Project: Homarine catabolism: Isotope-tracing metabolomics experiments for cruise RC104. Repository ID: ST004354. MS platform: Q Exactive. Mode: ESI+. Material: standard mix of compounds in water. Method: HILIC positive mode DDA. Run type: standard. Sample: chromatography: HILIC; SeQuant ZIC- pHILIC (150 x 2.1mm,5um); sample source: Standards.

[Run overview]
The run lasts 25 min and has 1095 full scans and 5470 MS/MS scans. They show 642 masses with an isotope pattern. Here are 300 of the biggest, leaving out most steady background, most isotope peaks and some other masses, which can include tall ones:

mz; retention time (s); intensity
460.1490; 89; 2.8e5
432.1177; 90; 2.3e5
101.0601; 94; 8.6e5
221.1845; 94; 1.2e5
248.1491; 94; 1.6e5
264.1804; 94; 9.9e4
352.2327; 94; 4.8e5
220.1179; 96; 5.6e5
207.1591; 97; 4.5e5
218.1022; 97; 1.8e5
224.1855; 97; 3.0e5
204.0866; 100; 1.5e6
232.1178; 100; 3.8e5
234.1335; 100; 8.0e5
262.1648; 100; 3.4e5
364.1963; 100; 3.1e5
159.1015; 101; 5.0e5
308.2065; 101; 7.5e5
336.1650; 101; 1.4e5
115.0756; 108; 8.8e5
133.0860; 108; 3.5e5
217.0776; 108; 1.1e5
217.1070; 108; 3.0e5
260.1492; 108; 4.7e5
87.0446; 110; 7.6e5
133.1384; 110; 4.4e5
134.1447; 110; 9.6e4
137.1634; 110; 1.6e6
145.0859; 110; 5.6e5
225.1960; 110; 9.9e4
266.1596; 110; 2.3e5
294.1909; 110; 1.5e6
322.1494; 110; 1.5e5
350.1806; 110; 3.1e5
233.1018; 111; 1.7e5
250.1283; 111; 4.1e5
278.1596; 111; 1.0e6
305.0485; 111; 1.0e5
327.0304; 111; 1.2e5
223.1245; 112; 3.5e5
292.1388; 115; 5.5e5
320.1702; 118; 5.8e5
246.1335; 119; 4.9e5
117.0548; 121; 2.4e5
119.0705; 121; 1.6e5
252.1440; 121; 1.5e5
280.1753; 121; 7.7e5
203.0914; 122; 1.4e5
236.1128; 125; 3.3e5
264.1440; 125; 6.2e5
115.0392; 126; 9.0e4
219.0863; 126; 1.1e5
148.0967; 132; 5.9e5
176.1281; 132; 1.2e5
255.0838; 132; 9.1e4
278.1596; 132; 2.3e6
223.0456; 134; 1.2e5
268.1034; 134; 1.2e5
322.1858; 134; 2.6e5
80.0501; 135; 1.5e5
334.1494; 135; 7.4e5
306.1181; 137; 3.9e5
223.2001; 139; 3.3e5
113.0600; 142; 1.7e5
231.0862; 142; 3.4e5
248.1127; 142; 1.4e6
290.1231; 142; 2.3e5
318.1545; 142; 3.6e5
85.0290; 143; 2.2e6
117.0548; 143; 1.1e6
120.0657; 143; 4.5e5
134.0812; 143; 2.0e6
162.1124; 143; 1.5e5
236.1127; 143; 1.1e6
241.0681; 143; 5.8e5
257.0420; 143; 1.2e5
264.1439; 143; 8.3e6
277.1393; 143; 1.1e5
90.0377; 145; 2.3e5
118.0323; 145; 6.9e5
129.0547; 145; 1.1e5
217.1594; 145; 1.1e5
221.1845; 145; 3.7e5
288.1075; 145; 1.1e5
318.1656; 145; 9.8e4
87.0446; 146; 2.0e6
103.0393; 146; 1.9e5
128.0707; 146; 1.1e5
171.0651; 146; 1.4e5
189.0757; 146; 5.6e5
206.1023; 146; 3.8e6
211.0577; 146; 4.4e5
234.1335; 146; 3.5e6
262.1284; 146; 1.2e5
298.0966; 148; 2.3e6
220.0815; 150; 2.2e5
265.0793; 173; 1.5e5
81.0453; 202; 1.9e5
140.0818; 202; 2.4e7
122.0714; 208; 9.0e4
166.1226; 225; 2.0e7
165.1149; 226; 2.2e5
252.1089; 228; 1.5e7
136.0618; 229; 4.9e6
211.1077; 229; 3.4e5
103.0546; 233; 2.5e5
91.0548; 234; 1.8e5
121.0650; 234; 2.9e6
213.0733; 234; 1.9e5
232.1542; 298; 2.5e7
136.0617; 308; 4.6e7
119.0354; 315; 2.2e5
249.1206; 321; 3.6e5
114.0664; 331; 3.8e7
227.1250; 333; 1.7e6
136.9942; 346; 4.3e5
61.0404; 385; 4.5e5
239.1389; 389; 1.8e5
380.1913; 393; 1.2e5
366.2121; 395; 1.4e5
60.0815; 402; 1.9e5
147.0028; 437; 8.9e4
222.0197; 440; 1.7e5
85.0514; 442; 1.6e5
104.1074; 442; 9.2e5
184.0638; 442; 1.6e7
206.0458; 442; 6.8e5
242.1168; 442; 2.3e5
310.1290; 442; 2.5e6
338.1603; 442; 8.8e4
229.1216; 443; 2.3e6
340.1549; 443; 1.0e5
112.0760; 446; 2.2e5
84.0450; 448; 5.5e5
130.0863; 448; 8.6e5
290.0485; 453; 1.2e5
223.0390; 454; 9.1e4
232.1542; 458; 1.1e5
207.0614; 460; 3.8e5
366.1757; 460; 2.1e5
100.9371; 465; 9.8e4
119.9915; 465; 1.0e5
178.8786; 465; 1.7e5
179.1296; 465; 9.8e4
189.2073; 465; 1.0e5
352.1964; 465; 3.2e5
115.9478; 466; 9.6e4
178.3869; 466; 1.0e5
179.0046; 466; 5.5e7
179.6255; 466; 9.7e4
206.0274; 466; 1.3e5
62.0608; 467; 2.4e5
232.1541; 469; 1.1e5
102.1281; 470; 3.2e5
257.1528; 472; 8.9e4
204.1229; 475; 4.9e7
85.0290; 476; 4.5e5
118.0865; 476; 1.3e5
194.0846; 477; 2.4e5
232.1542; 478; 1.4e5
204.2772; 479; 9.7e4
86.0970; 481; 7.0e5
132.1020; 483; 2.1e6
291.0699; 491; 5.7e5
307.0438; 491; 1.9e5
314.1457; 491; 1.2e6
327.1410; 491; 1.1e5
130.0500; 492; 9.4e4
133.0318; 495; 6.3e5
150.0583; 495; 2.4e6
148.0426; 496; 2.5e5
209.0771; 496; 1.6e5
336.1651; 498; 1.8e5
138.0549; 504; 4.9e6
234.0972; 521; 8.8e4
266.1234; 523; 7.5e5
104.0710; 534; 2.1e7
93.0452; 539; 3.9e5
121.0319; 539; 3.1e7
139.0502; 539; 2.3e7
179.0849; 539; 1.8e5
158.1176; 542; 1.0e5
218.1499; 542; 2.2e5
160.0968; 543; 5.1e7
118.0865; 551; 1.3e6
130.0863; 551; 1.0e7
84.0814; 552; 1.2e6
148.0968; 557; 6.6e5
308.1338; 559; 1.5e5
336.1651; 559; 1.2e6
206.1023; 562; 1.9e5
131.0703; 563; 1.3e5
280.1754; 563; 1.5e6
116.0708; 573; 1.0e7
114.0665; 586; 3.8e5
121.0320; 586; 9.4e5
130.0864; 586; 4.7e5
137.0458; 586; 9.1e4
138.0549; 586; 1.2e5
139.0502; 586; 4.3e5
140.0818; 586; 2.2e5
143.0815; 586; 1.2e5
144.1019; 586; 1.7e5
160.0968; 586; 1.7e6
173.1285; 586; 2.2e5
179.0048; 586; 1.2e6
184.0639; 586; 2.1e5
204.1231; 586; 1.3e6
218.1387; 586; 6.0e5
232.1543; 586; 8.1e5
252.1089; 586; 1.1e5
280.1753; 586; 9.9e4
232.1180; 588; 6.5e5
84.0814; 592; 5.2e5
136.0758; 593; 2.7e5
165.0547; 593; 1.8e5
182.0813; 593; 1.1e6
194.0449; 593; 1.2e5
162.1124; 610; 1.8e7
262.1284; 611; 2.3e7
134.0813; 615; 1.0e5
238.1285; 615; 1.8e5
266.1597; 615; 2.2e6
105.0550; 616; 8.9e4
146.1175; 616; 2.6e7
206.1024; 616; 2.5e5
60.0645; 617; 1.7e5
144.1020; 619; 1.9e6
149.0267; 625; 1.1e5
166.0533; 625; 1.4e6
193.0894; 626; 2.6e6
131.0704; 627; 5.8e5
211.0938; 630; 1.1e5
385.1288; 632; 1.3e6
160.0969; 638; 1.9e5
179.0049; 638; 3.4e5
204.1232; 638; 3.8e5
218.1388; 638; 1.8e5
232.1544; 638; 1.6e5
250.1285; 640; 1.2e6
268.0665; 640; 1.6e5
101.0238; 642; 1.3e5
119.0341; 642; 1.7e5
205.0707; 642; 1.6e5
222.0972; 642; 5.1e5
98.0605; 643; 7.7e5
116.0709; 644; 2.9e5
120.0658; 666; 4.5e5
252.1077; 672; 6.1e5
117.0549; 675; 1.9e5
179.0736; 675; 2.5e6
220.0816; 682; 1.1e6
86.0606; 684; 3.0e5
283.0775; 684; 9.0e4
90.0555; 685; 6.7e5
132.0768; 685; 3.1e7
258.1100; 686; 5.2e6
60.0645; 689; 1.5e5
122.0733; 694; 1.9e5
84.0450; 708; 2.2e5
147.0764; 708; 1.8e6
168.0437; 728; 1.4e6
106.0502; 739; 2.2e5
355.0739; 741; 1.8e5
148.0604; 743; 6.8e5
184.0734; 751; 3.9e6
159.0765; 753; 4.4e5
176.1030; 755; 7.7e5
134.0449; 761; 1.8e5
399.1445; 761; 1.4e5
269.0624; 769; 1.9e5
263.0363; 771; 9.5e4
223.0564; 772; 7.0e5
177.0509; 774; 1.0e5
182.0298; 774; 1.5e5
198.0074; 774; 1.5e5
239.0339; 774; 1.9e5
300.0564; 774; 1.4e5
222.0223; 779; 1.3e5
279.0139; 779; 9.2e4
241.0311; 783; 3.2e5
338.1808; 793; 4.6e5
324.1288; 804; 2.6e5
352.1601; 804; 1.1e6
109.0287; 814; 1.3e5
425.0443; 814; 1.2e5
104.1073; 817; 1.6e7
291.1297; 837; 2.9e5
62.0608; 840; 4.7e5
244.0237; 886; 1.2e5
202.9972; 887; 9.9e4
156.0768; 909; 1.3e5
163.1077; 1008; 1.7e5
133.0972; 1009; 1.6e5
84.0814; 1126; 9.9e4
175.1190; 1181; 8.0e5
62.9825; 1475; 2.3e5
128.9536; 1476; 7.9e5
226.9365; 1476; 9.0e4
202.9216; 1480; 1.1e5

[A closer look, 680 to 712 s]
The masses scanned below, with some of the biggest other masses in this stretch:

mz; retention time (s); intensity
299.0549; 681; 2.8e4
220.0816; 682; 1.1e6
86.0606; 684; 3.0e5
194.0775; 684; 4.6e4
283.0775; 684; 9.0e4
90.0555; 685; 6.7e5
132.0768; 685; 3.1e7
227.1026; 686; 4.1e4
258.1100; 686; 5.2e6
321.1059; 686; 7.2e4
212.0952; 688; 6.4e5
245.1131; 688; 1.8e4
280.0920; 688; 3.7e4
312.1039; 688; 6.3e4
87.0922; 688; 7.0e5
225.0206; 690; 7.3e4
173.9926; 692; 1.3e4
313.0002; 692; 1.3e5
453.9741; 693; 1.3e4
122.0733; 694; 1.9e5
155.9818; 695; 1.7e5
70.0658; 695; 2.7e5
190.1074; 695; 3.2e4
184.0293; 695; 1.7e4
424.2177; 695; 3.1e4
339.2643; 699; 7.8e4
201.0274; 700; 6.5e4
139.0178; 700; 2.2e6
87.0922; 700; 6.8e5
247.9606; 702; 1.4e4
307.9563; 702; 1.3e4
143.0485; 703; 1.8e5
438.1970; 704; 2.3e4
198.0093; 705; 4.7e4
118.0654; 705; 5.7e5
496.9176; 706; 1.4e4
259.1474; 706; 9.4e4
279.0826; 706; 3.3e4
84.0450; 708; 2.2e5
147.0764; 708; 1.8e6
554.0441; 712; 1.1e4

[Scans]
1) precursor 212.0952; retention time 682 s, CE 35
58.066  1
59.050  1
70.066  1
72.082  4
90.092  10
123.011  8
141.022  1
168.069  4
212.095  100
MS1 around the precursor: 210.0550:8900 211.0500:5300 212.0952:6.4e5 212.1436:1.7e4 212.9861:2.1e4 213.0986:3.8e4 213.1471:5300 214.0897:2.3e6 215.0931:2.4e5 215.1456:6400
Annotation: Composition C7H18NO4S+; not identified further. Likely class: Organic sulfonic acids and derivatives.
Fragment ions: 58.066 = C3H8N+ | 59.050 = C3H7O+ | 70.066 = C4H8N+ | 72.082 = C4H10N+ | 90.092 = C4H12NO+ | 123.011 = C3H7O3S+ loss of C4H11NO | 141.022 = C3H9O4S+ loss of C4H9N | 168.069 = C5H14NO3S+ loss of C2H4O | 212.095 = C7H18NO4S+ precursor

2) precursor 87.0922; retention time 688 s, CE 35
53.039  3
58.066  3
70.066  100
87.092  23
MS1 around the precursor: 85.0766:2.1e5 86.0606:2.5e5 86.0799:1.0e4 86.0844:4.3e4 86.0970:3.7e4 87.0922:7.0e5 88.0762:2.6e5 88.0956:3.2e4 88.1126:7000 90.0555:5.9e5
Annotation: C4H11N2+; most likely C4H10N2 as [M+H]+. No structure assigned.
Structure candidates for C4H10N2 [M+H]+, most likely first: 2-methylprop-1-ene-1,1-diamine, CC(C)=C(N)N 11% | 1-imino-2-methylpropan-2-amine, CC(C)(N)C=N 4% | but-3-ene-1,1-diamine, C=CCC(N)N 4% | 2-(methylideneamino)propan-2-amine, C=NC(C)(C)N 4% | pyrrolidin-3-amine, NC1CCNC1 3% | something else 74%
Fragment ions: 70.066 = C4H8N+ loss of NH3 | 87.092 = C4H11N2+ precursor

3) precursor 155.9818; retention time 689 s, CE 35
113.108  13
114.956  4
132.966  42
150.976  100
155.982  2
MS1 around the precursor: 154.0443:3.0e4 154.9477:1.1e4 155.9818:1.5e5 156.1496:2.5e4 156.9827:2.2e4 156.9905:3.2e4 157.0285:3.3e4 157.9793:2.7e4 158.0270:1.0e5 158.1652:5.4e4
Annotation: Reads as inorganic or metal-containing ion.

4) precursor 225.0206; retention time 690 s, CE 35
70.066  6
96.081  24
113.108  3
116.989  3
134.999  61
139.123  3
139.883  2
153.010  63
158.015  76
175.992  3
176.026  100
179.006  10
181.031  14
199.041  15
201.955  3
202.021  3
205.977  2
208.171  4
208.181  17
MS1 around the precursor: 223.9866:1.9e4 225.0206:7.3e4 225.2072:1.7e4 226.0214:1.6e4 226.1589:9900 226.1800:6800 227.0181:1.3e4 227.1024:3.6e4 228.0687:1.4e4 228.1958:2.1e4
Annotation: Losses from the precursor: CO2 to 181.031.

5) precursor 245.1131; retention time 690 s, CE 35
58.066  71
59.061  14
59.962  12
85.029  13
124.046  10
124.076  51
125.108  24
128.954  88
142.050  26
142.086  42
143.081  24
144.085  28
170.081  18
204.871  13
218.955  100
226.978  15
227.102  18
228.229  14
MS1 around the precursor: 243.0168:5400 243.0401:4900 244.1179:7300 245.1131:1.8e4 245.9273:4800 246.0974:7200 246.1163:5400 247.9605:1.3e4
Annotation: Losses from the precursor: H2O to 227.102, C2H5NO2 to 170.081. Low-mass fragments fit 142.086 C7H12NO2+, 142.050 C6H8NO3+, 125.108 C7H13N2+, 124.076 C7H10NO+, 59.061 C2H7N2+.

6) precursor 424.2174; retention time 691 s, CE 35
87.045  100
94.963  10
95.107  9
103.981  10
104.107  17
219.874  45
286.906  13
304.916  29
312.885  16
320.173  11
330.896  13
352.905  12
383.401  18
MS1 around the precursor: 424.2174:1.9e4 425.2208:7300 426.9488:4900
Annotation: Low-mass fragments fit 104.107 C5H14NO+, 87.045 C4H7O2+. Often a marker: 104.107 (choline); isomers are possible.

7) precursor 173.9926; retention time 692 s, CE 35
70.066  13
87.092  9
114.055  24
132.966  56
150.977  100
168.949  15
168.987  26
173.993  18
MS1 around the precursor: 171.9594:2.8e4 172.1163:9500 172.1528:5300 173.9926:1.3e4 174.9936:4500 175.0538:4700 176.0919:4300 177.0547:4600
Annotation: Reads as inorganic or metal-containing ion.

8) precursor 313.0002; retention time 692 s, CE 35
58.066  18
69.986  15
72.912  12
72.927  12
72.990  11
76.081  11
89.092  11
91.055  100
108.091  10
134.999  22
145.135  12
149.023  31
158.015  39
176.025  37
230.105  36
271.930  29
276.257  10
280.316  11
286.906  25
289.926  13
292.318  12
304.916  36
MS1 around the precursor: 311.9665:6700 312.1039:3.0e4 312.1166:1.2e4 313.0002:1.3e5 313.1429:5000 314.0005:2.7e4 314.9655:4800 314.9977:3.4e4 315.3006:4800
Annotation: Low-mass fragments fit 149.023 C8H5O3+, 91.055 C7H7+. Often a marker: 149.023 (phthalate), 91.055 (benzyl or tropylium); isomers are possible.

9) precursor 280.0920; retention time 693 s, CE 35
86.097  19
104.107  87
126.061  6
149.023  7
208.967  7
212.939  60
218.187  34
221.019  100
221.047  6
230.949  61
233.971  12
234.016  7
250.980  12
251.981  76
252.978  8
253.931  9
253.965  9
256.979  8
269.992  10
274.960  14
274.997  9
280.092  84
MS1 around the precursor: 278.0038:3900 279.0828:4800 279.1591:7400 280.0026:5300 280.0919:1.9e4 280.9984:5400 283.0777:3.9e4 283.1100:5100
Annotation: Tentatively Glycero-3-phosphocholine, C[N+](C)(C)CCOP(=O)([O-])OCC(O)CO (C8H20NO6P, [M+Na]+).

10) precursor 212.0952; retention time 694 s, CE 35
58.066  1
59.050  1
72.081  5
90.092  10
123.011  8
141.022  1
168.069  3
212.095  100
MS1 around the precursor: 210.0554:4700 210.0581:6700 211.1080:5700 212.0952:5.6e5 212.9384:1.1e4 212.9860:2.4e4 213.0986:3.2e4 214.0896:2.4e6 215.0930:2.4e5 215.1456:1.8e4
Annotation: Composition C7H18NO4S+; not identified further. Likely class: Organic sulfonic acids and derivatives.
Fragment ions: 58.066 = C3H8N+ | 59.050 = C3H7O+ | 72.081 = C4H10N+ | 90.092 = C4H12NO+ | 123.011 = C3H7O3S+ loss of C4H11NO | 141.022 = C3H9O4S+ loss of C4H9N | 168.069 = C5H14NO3S+ loss of C2H4O | 212.095 = C7H18NO4S+ precursor

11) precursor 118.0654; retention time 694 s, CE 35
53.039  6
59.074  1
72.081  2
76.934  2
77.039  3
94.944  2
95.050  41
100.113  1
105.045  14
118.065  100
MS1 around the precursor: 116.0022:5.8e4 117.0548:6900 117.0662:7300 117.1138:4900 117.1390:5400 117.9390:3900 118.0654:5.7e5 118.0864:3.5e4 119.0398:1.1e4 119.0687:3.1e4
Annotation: Ion formula probably C8H8N+.

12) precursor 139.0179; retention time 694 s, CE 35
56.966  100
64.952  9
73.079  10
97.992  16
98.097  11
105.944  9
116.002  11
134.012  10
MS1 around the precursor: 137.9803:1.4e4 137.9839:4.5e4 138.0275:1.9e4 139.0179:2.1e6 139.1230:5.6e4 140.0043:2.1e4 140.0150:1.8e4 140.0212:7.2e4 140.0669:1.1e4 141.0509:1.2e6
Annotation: Reads as inorganic or metal-containing ion. This scan alone may not settle the call.

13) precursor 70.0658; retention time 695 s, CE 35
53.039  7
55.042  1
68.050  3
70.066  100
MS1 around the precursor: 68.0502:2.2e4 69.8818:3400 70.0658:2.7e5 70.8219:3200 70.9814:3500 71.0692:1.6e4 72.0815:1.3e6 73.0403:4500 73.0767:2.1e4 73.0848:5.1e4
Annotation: Ion formula probably C4H8N+.
Fragment ions: 53.039 = C4H5+ loss of NH3 | 70.066 = C4H8N+ precursor

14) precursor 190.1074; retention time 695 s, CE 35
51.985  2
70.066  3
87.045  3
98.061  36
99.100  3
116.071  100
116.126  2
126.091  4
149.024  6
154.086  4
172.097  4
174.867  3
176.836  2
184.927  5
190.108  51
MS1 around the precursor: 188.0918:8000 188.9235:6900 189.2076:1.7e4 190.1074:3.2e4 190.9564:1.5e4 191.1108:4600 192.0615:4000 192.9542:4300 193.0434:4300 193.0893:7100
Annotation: Composition C8H16NO4+; not identified further. Likely class: Carboxylic acids and derivatives.
Fragment ions: 98.061 = C5H8NO+ loss of C3H8O3 | 116.071 = C5H10NO2+ loss of C3H6O2 | 172.097 = C8H14NO3+ loss of H2O | 190.108 = C8H16NO4+ precursor

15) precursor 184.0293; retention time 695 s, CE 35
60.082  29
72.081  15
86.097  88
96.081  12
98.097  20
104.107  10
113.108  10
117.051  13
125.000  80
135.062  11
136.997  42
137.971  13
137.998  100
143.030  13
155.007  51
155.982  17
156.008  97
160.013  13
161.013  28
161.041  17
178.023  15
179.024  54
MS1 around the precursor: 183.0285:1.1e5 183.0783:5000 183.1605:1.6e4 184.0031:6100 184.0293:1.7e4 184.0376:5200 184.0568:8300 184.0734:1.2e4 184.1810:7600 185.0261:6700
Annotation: Probably not a sample metabolite as such: iron adduct ion, FeC6H12N2O+. The spectrum may be mixed.

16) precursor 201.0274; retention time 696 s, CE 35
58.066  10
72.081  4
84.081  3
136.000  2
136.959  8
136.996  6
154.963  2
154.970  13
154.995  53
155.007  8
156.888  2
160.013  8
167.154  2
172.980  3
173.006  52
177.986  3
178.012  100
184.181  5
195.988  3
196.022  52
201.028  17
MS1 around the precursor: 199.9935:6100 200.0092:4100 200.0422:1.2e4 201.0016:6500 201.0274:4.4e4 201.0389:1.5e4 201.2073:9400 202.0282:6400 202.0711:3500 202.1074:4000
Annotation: Probably not a sample metabolite as such: magnesium adduct ion, MgC6H10N2O2Cl+.

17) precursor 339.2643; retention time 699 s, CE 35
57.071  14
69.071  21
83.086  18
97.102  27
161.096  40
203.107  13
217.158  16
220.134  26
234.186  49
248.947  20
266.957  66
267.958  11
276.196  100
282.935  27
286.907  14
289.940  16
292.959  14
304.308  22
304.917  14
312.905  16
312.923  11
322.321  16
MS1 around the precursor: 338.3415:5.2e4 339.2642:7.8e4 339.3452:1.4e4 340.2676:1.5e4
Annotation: Ion formula probably C19H35N2O3+.

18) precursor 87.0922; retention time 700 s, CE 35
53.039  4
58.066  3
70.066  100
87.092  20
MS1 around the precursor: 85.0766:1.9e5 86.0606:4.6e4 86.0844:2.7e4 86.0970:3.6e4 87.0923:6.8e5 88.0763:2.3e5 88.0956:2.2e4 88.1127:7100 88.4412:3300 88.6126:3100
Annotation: C4H11N2+; most likely C4H10N2 as [M+H]+. No structure assigned.
Fragment ions: 70.066 = C4H8N+ loss of NH3 | 87.092 = C4H11N2+ precursor

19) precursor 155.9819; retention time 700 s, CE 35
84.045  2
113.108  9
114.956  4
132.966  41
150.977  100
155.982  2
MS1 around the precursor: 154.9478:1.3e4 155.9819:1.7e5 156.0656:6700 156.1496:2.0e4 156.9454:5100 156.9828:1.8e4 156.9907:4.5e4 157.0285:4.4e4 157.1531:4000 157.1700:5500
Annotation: Reads as inorganic or metal-containing ion.

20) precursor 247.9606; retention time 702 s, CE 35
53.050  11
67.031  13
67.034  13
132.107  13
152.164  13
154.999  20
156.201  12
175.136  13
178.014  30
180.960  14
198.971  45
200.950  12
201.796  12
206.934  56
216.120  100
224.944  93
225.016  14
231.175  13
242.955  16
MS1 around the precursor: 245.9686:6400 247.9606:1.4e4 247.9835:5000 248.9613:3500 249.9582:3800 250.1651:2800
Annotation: Reads as inorganic or metal-containing ion. This scan alone may not settle the call.

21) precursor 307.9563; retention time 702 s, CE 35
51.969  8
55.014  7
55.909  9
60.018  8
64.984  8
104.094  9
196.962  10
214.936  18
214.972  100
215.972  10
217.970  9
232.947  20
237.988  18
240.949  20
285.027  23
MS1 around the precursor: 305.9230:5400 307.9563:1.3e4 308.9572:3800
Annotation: Reads as inorganic or metal-containing ion.

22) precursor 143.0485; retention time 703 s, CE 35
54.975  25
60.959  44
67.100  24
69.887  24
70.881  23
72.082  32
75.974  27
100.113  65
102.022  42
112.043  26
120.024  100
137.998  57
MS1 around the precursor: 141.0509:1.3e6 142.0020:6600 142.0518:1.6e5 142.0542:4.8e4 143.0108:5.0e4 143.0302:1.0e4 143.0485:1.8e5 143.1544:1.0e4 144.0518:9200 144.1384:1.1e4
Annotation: Composition C2H11N2O3S+; not identified further. This ion alone may not settle the call. Some main peaks are unassigned, so the spectrum may be mixed.

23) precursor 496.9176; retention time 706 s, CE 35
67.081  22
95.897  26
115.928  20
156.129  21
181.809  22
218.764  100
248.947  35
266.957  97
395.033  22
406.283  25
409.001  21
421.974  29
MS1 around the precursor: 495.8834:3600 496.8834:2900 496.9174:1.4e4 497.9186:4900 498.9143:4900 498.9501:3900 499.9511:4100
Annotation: Reads as inorganic or metal-containing ion.

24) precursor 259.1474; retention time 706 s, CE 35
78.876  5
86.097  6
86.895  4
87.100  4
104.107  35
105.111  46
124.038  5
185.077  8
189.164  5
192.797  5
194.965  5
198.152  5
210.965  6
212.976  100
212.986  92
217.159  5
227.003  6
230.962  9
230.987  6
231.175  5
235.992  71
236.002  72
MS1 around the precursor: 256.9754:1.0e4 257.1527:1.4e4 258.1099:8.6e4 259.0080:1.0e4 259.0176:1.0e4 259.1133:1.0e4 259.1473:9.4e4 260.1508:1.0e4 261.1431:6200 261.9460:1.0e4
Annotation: Low-mass fragments fit 104.107 C5H14NO+, 86.097 C5H12N+. Often a marker: 104.107 (choline); isomers are possible.

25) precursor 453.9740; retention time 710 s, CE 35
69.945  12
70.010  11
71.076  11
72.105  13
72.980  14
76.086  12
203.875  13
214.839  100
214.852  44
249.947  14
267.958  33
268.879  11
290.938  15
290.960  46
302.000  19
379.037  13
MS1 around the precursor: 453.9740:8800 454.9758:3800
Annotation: Reads as inorganic or metal-containing ion.

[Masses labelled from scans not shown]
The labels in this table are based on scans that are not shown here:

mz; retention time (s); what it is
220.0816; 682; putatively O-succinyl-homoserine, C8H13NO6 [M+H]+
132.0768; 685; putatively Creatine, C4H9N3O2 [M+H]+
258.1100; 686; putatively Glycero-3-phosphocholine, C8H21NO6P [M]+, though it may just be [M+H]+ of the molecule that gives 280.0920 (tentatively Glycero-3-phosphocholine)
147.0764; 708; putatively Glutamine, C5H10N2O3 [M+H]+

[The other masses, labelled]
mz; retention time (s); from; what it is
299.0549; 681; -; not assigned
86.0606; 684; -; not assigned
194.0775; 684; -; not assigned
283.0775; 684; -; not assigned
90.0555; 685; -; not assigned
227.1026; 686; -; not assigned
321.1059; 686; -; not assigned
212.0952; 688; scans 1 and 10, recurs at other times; C7H18NO4S+ (perhaps background, or a peak's tail)
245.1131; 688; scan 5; not assigned
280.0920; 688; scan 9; tentatively Glycero-3-phosphocholine, C8H20NO6P [M+Na]+
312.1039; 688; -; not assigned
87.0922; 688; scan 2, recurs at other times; probably C4H10N2 [M+H]+ (perhaps background, or a peak's tail)
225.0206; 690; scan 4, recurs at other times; not assigned (perhaps background, or a peak's tail)
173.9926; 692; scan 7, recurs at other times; probably an inorganic or metal-containing ion (perhaps background, or a peak's tail)
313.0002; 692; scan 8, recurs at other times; not assigned (perhaps background, or a peak's tail)
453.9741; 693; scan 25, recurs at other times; probably an inorganic or metal-containing ion (perhaps background, or a peak's tail)
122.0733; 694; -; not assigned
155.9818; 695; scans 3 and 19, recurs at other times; probably an inorganic or metal-containing ion (perhaps background, or a peak's tail)
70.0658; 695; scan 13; tentatively C4H8N+
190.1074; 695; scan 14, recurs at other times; C8H16NO4+ (perhaps background, or a peak's tail)
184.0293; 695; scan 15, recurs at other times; probably an iron adduct ion (perhaps background, or a peak's tail)
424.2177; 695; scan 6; not assigned
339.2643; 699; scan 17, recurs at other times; tentatively C19H35N2O3+ (perhaps background, or a peak's tail)
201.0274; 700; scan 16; probably a magnesium adduct ion
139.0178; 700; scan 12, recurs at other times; probably an inorganic or metal-containing ion (perhaps background, or a peak's tail)
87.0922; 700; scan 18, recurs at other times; probably C4H10N2 [M+H]+ (perhaps background, or a peak's tail)
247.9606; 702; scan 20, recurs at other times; probably an inorganic or metal-containing ion (perhaps background, or a peak's tail)
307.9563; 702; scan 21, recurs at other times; probably an inorganic or metal-containing ion (perhaps background, or a peak's tail)
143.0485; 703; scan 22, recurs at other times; probably C2H11N2O3S+ (the spectrum may be mixed) (perhaps background, or a peak's tail)
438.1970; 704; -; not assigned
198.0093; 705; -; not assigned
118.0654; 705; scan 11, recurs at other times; tentatively C8H8N+ (perhaps background, or a peak's tail)
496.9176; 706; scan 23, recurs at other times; probably an inorganic or metal-containing ion (perhaps background, or a peak's tail)
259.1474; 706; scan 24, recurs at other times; not assigned (perhaps background, or a peak's tail)
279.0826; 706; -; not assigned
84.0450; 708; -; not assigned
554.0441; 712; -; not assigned